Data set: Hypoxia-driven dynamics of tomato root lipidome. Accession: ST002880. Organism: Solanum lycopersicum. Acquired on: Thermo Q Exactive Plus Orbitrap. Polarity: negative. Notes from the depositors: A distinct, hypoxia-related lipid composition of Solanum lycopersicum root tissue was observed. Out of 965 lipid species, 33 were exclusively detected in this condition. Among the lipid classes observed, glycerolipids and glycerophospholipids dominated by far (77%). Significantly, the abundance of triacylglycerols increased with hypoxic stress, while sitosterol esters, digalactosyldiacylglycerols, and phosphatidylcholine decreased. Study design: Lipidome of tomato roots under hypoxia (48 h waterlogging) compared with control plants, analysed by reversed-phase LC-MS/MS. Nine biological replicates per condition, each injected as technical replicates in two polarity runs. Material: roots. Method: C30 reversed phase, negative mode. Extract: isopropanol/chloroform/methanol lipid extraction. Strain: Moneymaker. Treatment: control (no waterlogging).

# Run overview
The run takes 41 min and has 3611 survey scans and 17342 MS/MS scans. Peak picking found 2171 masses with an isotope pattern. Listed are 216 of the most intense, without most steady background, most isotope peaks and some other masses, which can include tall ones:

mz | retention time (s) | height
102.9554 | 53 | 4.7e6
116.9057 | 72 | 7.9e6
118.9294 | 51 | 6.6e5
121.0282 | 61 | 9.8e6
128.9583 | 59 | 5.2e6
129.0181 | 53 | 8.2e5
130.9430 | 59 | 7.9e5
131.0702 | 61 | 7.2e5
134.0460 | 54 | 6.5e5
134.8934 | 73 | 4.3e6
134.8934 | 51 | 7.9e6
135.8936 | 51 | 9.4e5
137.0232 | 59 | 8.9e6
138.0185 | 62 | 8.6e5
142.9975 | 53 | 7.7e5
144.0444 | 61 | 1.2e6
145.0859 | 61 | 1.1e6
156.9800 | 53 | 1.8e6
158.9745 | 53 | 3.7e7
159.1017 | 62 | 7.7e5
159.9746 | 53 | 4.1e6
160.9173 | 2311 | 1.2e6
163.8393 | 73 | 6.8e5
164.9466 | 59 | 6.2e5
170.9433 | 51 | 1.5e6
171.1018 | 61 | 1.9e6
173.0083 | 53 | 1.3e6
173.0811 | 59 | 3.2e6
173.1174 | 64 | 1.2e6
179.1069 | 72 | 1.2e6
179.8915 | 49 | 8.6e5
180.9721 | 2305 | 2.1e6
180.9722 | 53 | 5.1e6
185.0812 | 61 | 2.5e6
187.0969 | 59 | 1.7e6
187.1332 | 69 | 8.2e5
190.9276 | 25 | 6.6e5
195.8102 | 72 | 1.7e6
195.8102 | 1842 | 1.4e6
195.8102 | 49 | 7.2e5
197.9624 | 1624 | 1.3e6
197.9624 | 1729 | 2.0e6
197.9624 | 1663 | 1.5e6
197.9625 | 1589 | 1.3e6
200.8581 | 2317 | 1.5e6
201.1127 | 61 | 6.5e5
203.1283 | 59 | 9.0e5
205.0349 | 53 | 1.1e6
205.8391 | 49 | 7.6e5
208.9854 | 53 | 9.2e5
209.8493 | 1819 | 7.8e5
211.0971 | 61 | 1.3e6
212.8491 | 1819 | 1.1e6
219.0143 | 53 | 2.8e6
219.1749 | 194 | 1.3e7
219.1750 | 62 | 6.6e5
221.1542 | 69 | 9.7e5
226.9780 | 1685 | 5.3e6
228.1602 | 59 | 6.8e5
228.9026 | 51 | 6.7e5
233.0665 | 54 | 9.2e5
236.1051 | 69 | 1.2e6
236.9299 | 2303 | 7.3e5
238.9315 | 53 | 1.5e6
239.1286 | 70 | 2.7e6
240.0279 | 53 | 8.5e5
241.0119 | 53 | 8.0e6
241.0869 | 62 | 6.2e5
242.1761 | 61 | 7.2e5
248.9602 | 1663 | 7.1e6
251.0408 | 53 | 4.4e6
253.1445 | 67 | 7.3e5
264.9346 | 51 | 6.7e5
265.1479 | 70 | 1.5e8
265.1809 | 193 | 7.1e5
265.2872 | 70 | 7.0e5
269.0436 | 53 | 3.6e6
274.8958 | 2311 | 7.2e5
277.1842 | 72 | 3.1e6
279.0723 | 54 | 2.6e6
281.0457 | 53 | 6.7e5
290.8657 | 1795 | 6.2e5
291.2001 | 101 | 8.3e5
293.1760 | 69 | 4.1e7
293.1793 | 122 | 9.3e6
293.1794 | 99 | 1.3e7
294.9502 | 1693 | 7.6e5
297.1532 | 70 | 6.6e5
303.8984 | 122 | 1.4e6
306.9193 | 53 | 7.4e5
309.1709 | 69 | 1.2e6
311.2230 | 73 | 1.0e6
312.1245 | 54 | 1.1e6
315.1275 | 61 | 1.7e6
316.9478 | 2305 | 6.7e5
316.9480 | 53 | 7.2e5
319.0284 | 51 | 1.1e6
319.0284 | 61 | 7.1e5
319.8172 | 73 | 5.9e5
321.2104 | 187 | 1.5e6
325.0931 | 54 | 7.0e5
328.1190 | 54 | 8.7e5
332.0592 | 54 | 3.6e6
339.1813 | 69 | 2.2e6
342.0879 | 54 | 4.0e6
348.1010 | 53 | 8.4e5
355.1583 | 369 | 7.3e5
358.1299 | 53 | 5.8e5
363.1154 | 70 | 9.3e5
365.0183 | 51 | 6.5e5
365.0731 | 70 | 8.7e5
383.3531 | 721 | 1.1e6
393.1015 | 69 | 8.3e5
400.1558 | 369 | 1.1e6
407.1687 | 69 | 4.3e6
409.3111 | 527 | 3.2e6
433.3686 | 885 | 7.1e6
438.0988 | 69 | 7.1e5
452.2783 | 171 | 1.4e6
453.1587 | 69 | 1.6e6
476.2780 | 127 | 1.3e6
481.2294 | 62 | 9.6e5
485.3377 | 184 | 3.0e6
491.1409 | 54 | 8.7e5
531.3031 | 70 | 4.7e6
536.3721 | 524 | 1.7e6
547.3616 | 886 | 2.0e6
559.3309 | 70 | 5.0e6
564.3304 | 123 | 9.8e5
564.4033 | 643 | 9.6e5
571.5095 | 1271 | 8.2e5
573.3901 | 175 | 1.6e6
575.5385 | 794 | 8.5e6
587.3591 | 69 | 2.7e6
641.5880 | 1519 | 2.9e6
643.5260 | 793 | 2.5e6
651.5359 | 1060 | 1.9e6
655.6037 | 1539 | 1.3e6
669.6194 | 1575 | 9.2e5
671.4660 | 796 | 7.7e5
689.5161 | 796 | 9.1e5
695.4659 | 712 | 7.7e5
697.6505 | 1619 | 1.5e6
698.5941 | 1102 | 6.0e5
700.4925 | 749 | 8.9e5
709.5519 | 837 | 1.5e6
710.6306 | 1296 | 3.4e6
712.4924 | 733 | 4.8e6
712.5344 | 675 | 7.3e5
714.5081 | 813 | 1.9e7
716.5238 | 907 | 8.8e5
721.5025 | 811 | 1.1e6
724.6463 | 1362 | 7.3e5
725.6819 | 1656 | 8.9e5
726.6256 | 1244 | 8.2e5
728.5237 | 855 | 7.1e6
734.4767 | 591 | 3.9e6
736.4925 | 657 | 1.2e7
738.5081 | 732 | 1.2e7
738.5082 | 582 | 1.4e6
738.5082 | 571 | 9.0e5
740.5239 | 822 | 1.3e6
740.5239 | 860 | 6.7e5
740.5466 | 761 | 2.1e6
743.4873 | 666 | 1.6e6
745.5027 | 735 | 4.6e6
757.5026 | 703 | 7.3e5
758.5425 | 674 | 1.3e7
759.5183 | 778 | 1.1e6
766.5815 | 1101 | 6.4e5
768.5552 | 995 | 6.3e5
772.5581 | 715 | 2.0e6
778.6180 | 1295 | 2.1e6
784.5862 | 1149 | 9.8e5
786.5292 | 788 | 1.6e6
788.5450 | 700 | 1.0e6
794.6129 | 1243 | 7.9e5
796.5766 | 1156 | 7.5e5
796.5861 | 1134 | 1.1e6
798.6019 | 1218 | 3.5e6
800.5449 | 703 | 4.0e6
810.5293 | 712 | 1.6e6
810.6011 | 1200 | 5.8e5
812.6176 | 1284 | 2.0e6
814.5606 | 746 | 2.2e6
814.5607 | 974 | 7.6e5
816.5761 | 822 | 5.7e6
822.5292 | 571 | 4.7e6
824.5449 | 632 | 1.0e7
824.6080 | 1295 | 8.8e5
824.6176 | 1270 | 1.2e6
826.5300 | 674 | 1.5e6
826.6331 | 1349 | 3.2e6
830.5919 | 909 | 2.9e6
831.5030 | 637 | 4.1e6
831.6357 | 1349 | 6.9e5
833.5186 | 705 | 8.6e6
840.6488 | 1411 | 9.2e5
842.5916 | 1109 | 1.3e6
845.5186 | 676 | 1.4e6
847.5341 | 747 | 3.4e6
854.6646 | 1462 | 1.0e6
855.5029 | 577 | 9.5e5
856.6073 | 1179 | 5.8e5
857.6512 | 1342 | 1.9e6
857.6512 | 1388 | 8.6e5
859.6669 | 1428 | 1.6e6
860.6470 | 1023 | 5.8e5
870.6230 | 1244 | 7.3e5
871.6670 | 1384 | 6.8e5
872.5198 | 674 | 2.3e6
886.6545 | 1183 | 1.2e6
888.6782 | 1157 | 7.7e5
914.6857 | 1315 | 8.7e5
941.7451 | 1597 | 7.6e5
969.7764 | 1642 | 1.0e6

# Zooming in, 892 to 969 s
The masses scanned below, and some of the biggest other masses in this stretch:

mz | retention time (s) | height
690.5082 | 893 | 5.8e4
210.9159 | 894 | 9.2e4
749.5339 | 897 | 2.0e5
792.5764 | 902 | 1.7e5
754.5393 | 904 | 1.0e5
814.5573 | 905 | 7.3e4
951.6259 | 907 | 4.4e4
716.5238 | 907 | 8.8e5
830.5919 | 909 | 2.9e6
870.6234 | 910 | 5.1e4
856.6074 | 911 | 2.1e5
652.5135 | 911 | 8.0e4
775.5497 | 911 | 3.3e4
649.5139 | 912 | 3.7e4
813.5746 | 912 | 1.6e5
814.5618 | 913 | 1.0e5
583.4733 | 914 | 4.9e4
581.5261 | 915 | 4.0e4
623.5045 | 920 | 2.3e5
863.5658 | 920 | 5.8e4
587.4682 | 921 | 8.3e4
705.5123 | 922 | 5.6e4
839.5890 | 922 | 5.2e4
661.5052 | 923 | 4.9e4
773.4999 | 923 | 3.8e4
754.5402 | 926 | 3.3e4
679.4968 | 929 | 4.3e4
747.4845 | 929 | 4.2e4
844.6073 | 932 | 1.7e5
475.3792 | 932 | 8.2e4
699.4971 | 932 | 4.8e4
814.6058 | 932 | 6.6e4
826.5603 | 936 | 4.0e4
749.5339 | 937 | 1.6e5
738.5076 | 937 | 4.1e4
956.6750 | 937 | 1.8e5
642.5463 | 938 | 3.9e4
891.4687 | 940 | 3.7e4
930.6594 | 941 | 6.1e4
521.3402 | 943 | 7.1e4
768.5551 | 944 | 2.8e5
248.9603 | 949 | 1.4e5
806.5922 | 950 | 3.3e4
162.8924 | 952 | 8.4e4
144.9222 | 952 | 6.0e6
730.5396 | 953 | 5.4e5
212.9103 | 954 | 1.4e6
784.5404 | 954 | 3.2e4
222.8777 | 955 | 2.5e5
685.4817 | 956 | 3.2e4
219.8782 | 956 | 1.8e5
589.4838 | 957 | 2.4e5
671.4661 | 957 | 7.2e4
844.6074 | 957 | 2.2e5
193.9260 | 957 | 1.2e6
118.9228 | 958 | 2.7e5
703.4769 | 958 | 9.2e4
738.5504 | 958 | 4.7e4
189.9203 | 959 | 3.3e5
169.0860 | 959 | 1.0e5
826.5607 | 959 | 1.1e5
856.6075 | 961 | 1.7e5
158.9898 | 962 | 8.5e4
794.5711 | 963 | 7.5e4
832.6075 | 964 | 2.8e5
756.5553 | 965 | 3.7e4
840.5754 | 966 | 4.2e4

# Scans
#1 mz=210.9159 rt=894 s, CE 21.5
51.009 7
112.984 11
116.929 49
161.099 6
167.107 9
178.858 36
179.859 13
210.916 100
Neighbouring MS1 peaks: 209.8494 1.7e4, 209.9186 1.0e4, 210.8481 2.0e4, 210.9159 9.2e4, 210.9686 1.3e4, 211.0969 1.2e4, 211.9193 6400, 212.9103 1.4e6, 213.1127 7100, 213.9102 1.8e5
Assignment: Likely inorganic or metal-containing ion.

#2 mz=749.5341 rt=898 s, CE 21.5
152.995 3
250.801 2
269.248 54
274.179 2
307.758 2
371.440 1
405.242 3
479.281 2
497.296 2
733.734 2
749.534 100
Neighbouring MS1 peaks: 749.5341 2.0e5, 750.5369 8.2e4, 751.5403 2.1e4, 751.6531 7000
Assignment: The fragments point to phosphatidylglycerol (or its isomer BMP): PG 17:0_17:0, C40H79O10P, [M-H]-. Branching and the place of the chain on the backbone are not determined.
Peak formulas, by exact mass:
  749.534 = precursor
  405.242 = C20H38O6P-
  269.248 = C17H33O2-
  152.995 = C3H6O5P-

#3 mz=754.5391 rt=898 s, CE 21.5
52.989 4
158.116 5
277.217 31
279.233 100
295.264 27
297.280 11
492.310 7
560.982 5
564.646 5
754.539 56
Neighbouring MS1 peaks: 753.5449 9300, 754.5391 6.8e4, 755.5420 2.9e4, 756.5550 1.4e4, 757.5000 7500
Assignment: Ion C42H77NO8P-, likely [M-H]- of C42H78NO8P; structure open.
Peak formulas, by exact mass:
  754.539 = precursor
  492.310 = C24H47NO7P-
  297.280 = C19H37O2-
  295.264 = C19H35O2-
  279.233 = C18H31O2-
  277.217 = C18H29O2-

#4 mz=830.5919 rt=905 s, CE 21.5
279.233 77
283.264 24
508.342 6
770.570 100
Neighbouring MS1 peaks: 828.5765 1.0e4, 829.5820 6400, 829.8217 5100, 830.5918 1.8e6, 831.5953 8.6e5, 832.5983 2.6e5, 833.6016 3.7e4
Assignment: [M+HCOO]- of PC 18:0_18:2, C44H84NO8P (rule-based lipid annotation).
Peak formulas, by exact mass:
  770.570 = C43H81NO8P- (loss of C2H4O2)
  508.342 = C25H51NO7P-
  283.264 = C18H35O2-
  279.233 = C18H31O2-

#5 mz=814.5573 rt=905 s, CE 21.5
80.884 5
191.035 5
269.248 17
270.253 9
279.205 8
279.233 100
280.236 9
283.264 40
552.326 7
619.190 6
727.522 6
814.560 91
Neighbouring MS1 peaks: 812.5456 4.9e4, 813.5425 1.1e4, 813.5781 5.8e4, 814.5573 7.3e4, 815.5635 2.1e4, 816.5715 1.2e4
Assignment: The ion is C42H82NNaO10P-. Another ion of the same compound would help confirm this.
Peak formulas, by exact mass:
  814.560 = precursor
  283.264 = C18H35O2-
  279.233 = C18H31O2-
  269.248 = C17H33O2-
  191.035 = C10H7O4-

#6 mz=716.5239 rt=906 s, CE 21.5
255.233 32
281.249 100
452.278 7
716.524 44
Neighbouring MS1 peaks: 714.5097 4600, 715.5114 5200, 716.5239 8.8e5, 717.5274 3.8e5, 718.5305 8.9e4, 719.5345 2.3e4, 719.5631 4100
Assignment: Lipid: PE 16:0_18:1 (C39H76NO8P, [M-H]-).
Peak formulas, by exact mass:
  716.524 = precursor
  452.278 = C21H43NO7P-
  281.249 = C18H33O2-
  255.233 = C16H31O2-

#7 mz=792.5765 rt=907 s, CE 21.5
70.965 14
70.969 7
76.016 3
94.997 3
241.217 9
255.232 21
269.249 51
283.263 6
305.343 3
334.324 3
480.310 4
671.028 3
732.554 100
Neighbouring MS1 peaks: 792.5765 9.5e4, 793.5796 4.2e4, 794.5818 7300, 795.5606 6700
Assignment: Fragments are those of a phosphatidylcholine. Mass fits PC 16:0_17:0, C41H82NO8P, as [M+HCOO]-. The spectrum gives chain length, not branching or attachment site.
Peak formulas, by exact mass:
  732.554 = C40H79NO8P- (loss of C2H4O2)
  269.249 = C17H33O2-
  255.232 = C16H31O2-
  241.217 = C15H29O2-

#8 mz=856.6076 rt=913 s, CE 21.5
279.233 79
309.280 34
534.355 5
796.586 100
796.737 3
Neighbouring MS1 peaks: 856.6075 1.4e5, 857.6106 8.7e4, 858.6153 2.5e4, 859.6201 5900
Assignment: Level 3: PC 18:2_20:1 | C46H86NO8P | [M+HCOO]-.
Peak formulas, by exact mass:
  796.586 = C45H83NO8P- (loss of C2H4O2)
  534.355 = C27H53NO7P-
  309.280 = C20H37O2-
  279.233 = C18H31O2-

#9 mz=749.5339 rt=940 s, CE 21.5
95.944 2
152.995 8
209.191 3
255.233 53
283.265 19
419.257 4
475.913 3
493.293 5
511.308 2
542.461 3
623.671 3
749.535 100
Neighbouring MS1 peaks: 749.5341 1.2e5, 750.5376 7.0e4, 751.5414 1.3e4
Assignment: The fragments point to phosphatidylglycerol (or its isomer BMP): PG 16:0_18:0, C40H79O10P, [M-H]-. The spectrum gives chain length, not branching or attachment site.
Peak formulas, by exact mass:
  749.535 = precursor
  493.293 = C24H46O8P-
  419.257 = C21H40O6P-
  283.265 = C18H35O2-
  255.233 = C16H31O2-
  209.191 = C14H25O-

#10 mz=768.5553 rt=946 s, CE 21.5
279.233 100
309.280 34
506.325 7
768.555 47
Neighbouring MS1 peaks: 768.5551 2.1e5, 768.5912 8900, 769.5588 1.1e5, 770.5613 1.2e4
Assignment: Ion C43H79NO8P-, likely [M-H]- of C43H80NO8P; structure open.
Peak formulas, by exact mass:
  768.555 = precursor
  506.325 = C25H49NO7P-
  309.280 = C20H37O2-
  279.233 = C18H31O2-

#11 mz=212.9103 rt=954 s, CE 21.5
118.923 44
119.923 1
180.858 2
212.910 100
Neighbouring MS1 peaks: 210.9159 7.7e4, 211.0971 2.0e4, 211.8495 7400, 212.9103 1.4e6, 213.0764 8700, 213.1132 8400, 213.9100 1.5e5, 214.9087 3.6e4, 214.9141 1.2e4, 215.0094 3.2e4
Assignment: Likely inorganic or metal-containing ion.

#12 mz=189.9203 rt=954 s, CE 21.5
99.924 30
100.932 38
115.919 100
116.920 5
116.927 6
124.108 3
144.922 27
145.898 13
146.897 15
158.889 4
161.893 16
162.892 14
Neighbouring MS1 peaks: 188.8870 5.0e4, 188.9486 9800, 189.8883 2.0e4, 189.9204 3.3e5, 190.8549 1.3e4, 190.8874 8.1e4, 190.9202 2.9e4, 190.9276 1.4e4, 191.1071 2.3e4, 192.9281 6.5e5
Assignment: Likely inorganic or metal-containing ion.

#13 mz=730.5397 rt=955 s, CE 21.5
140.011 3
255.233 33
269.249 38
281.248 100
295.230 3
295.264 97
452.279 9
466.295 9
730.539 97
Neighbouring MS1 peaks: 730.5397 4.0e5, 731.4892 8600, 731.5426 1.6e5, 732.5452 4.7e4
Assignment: Lipid: PE 35:1 (C40H78NO8P, [M-H]-).
Peak formulas, by exact mass:
  730.539 = precursor
  466.295 = C22H45NO7P-
  452.279 = C21H43NO7P-
  295.264 = C19H35O2-
  281.248 = C18H33O2-
  269.249 = C17H33O2-
  255.233 = C16H31O2-

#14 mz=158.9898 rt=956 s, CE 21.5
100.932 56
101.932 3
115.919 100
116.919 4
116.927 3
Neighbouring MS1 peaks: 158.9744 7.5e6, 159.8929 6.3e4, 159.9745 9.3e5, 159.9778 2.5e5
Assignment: Likely inorganic or metal-containing ion. The spectrum may be mixed.

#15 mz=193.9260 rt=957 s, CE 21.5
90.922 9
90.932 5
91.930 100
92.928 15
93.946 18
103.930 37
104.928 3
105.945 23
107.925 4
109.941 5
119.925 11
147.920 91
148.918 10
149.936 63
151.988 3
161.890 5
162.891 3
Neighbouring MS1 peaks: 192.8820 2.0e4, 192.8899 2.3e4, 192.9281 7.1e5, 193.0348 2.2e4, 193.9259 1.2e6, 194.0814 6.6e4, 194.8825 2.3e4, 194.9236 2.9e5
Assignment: Likely inorganic or metal-containing ion.

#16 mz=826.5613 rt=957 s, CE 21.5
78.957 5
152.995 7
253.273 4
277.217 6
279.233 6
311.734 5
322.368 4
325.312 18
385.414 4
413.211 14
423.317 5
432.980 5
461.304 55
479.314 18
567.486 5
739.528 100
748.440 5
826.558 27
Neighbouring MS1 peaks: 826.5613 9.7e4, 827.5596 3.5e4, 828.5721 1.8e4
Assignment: Ion C45H81NO10P-, likely [M-H]- of C45H82NO10P; structure open.
Peak formulas, by exact mass:
  826.558 = precursor
  739.528 = C42H76O8P- (loss of C3H5NO2)
  479.314 = C24H48O7P-
  461.304 = C24H46O6P-
  413.211 = C28H29O3-
  279.233 = C18H31O2-
  277.217 = C18H29O2-
  152.995 = C3H6O5P-

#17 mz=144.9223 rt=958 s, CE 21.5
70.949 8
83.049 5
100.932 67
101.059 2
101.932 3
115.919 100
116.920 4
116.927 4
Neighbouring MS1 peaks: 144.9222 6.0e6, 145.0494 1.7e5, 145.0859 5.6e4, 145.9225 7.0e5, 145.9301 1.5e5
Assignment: Likely inorganic or metal-containing ion.

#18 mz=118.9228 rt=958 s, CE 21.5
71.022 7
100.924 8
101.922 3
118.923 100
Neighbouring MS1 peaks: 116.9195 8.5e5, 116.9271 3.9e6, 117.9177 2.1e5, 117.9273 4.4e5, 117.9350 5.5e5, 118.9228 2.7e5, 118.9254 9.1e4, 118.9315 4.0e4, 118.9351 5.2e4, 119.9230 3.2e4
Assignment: Likely inorganic or metal-containing ion.

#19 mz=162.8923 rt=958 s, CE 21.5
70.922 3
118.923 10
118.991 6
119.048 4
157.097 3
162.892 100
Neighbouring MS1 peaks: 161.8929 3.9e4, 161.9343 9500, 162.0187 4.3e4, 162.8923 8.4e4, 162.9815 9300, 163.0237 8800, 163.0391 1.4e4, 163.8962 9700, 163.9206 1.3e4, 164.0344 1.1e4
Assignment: Likely inorganic or metal-containing ion. This scan alone may not settle the call.

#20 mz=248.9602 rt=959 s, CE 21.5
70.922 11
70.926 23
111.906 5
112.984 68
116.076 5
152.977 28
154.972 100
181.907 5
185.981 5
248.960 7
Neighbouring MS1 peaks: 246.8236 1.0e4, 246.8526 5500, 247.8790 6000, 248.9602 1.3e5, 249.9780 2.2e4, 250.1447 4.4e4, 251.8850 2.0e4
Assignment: Likely inorganic or metal-containing ion.

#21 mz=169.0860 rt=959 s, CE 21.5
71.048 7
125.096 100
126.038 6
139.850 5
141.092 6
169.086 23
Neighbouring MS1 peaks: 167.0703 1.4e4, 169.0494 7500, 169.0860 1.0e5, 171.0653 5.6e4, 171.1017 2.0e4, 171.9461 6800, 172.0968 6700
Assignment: Mass differences fit CO2 to 125.096.

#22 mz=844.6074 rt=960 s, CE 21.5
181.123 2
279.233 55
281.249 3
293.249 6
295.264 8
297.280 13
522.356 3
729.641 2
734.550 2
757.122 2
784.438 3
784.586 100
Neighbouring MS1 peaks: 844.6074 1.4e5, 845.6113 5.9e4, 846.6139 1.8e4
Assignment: Fragments are those of a phosphatidylcholine. Mass fits PC 18:2_19:0, C45H86NO8P, as [M+HCOO]-.
Peak formulas, by exact mass:
  784.586 = C44H83NO8P- (loss of C2H4O2)
  297.280 = C19H37O2-
  295.264 = C19H35O2-
  293.249 = C19H33O2-
  279.233 = C18H31O2-

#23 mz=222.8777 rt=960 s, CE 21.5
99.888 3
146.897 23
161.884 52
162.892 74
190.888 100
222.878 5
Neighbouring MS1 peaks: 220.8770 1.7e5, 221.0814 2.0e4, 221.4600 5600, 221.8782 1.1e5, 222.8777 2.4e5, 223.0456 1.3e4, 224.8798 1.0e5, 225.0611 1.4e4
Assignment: Likely inorganic or metal-containing ion.

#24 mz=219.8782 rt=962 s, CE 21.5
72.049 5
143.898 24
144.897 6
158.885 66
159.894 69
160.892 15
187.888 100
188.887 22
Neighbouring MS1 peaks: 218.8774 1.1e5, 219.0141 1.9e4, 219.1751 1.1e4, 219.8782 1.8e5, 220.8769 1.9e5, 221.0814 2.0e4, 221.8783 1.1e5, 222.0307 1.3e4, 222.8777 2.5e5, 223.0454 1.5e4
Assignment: Likely inorganic or metal-containing ion.

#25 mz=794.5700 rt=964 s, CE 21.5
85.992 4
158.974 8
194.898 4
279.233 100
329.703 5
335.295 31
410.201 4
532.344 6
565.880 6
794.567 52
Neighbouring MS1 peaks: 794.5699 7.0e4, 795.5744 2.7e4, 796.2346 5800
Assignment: Lipid PE 40:4 (C45H82NO8P, [M-H]-); chains and positions are not fixed.
Peak formulas, by exact mass:
  794.567 = precursor
  335.295 = C22H39O2-
  279.233 = C18H31O2-

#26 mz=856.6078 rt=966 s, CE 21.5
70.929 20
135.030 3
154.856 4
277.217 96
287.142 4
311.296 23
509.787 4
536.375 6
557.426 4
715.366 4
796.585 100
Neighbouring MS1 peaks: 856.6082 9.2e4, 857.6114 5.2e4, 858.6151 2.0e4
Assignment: The fragments point to phosphatidylcholine: PC 18:3_20:0, C46H86NO8P, [M+HCOO]-.
Peak formulas, by exact mass:
  796.585 = C45H83NO8P- (loss of C2H4O2)
  311.296 = C20H39O2-
  277.217 = C18H29O2-

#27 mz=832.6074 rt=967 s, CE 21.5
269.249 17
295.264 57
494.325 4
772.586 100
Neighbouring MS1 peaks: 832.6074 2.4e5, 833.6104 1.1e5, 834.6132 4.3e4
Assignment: PC 17:0_19:1, C44H86NO8P, [M+HCOO]-; phosphatidylcholine by its class-specific fragments.
Peak formulas, by exact mass:
  772.586 = C43H83NO8P- (loss of C2H4O2)
  494.325 = C24H49NO7P-
  295.264 = C19H35O2-
  269.249 = C17H33O2-

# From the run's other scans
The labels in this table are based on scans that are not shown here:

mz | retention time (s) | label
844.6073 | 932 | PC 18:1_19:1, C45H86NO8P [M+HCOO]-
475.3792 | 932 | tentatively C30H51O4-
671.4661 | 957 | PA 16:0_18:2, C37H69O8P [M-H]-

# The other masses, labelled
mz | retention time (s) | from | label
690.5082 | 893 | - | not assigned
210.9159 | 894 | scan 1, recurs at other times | probably an inorganic or metal-containing ion (perhaps background, or a peak's tail)
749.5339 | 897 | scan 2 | PG 17:0_17:0 or its isomer BMP, C40H79O10P [M-H]-
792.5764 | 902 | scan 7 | PC 16:0_17:0, C41H82NO8P [M+HCOO]-
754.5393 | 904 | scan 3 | probably C42H78NO8P [M-H]-
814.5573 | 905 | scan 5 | probably C42H82NNaO10P-
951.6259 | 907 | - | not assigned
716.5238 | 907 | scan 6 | PE 16:0_18:1, C39H76NO8P [M-H]-
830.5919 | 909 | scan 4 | PC 18:0_18:2, C44H84NO8P [M+HCOO]-
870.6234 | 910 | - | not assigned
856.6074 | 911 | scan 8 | PC 18:2_20:1, C46H86NO8P [M+HCOO]-
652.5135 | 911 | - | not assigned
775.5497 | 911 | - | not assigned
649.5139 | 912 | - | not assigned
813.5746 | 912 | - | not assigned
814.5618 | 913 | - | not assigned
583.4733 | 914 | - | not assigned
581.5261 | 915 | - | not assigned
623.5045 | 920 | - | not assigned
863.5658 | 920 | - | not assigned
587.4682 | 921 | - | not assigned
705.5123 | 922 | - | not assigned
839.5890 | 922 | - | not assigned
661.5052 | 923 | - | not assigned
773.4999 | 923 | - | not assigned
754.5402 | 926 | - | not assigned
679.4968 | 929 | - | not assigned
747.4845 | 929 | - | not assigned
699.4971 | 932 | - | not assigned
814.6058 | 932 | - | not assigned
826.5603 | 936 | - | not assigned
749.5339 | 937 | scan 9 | PG 16:0_18:0 or its isomer BMP, C40H79O10P [M-H]-
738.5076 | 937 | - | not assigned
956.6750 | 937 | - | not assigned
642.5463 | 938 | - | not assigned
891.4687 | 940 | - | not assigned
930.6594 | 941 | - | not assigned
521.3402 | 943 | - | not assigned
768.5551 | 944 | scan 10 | probably C43H80NO8P [M-H]-
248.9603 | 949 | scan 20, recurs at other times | probably an inorganic or metal-containing ion (perhaps background, or a peak's tail)
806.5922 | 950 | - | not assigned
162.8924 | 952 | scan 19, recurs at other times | probably an inorganic or metal-containing ion (perhaps background, or a peak's tail)
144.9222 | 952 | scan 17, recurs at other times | probably an inorganic or metal-containing ion (perhaps background, or a peak's tail)
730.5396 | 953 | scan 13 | PE 35:1, C40H78NO8P [M-H]-
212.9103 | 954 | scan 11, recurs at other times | probably an inorganic or metal-containing ion (perhaps background, or a peak's tail)
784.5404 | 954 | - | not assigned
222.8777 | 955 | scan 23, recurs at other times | probably an inorganic or metal-containing ion (perhaps background, or a peak's tail)
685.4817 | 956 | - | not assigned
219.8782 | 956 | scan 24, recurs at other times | probably an inorganic or metal-containing ion (perhaps background, or a peak's tail)
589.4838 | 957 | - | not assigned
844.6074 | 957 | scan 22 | PC 18:2_19:0, C45H86NO8P [M+HCOO]-
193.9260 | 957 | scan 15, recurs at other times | probably an inorganic or metal-containing ion (perhaps background, or a peak's tail)
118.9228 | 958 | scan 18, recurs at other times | probably an inorganic or metal-containing ion (perhaps background, or a peak's tail)
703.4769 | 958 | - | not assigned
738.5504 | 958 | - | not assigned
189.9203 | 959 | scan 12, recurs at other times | probably an inorganic or metal-containing ion (perhaps background, or a peak's tail)
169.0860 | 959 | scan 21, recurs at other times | not assigned (perhaps background, or a peak's tail)
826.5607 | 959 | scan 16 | probably C45H82NO10P [M-H]-
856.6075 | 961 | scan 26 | PC 18:3_20:0, C46H86NO8P [M+HCOO]-
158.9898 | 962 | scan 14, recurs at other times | probably an inorganic or metal-containing ion (perhaps background, or a peak's tail)
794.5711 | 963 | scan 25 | PE 40:4, C45H82NO8P [M-H]-
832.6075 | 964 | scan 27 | PC 17:0_19:1, C44H86NO8P [M+HCOO]-
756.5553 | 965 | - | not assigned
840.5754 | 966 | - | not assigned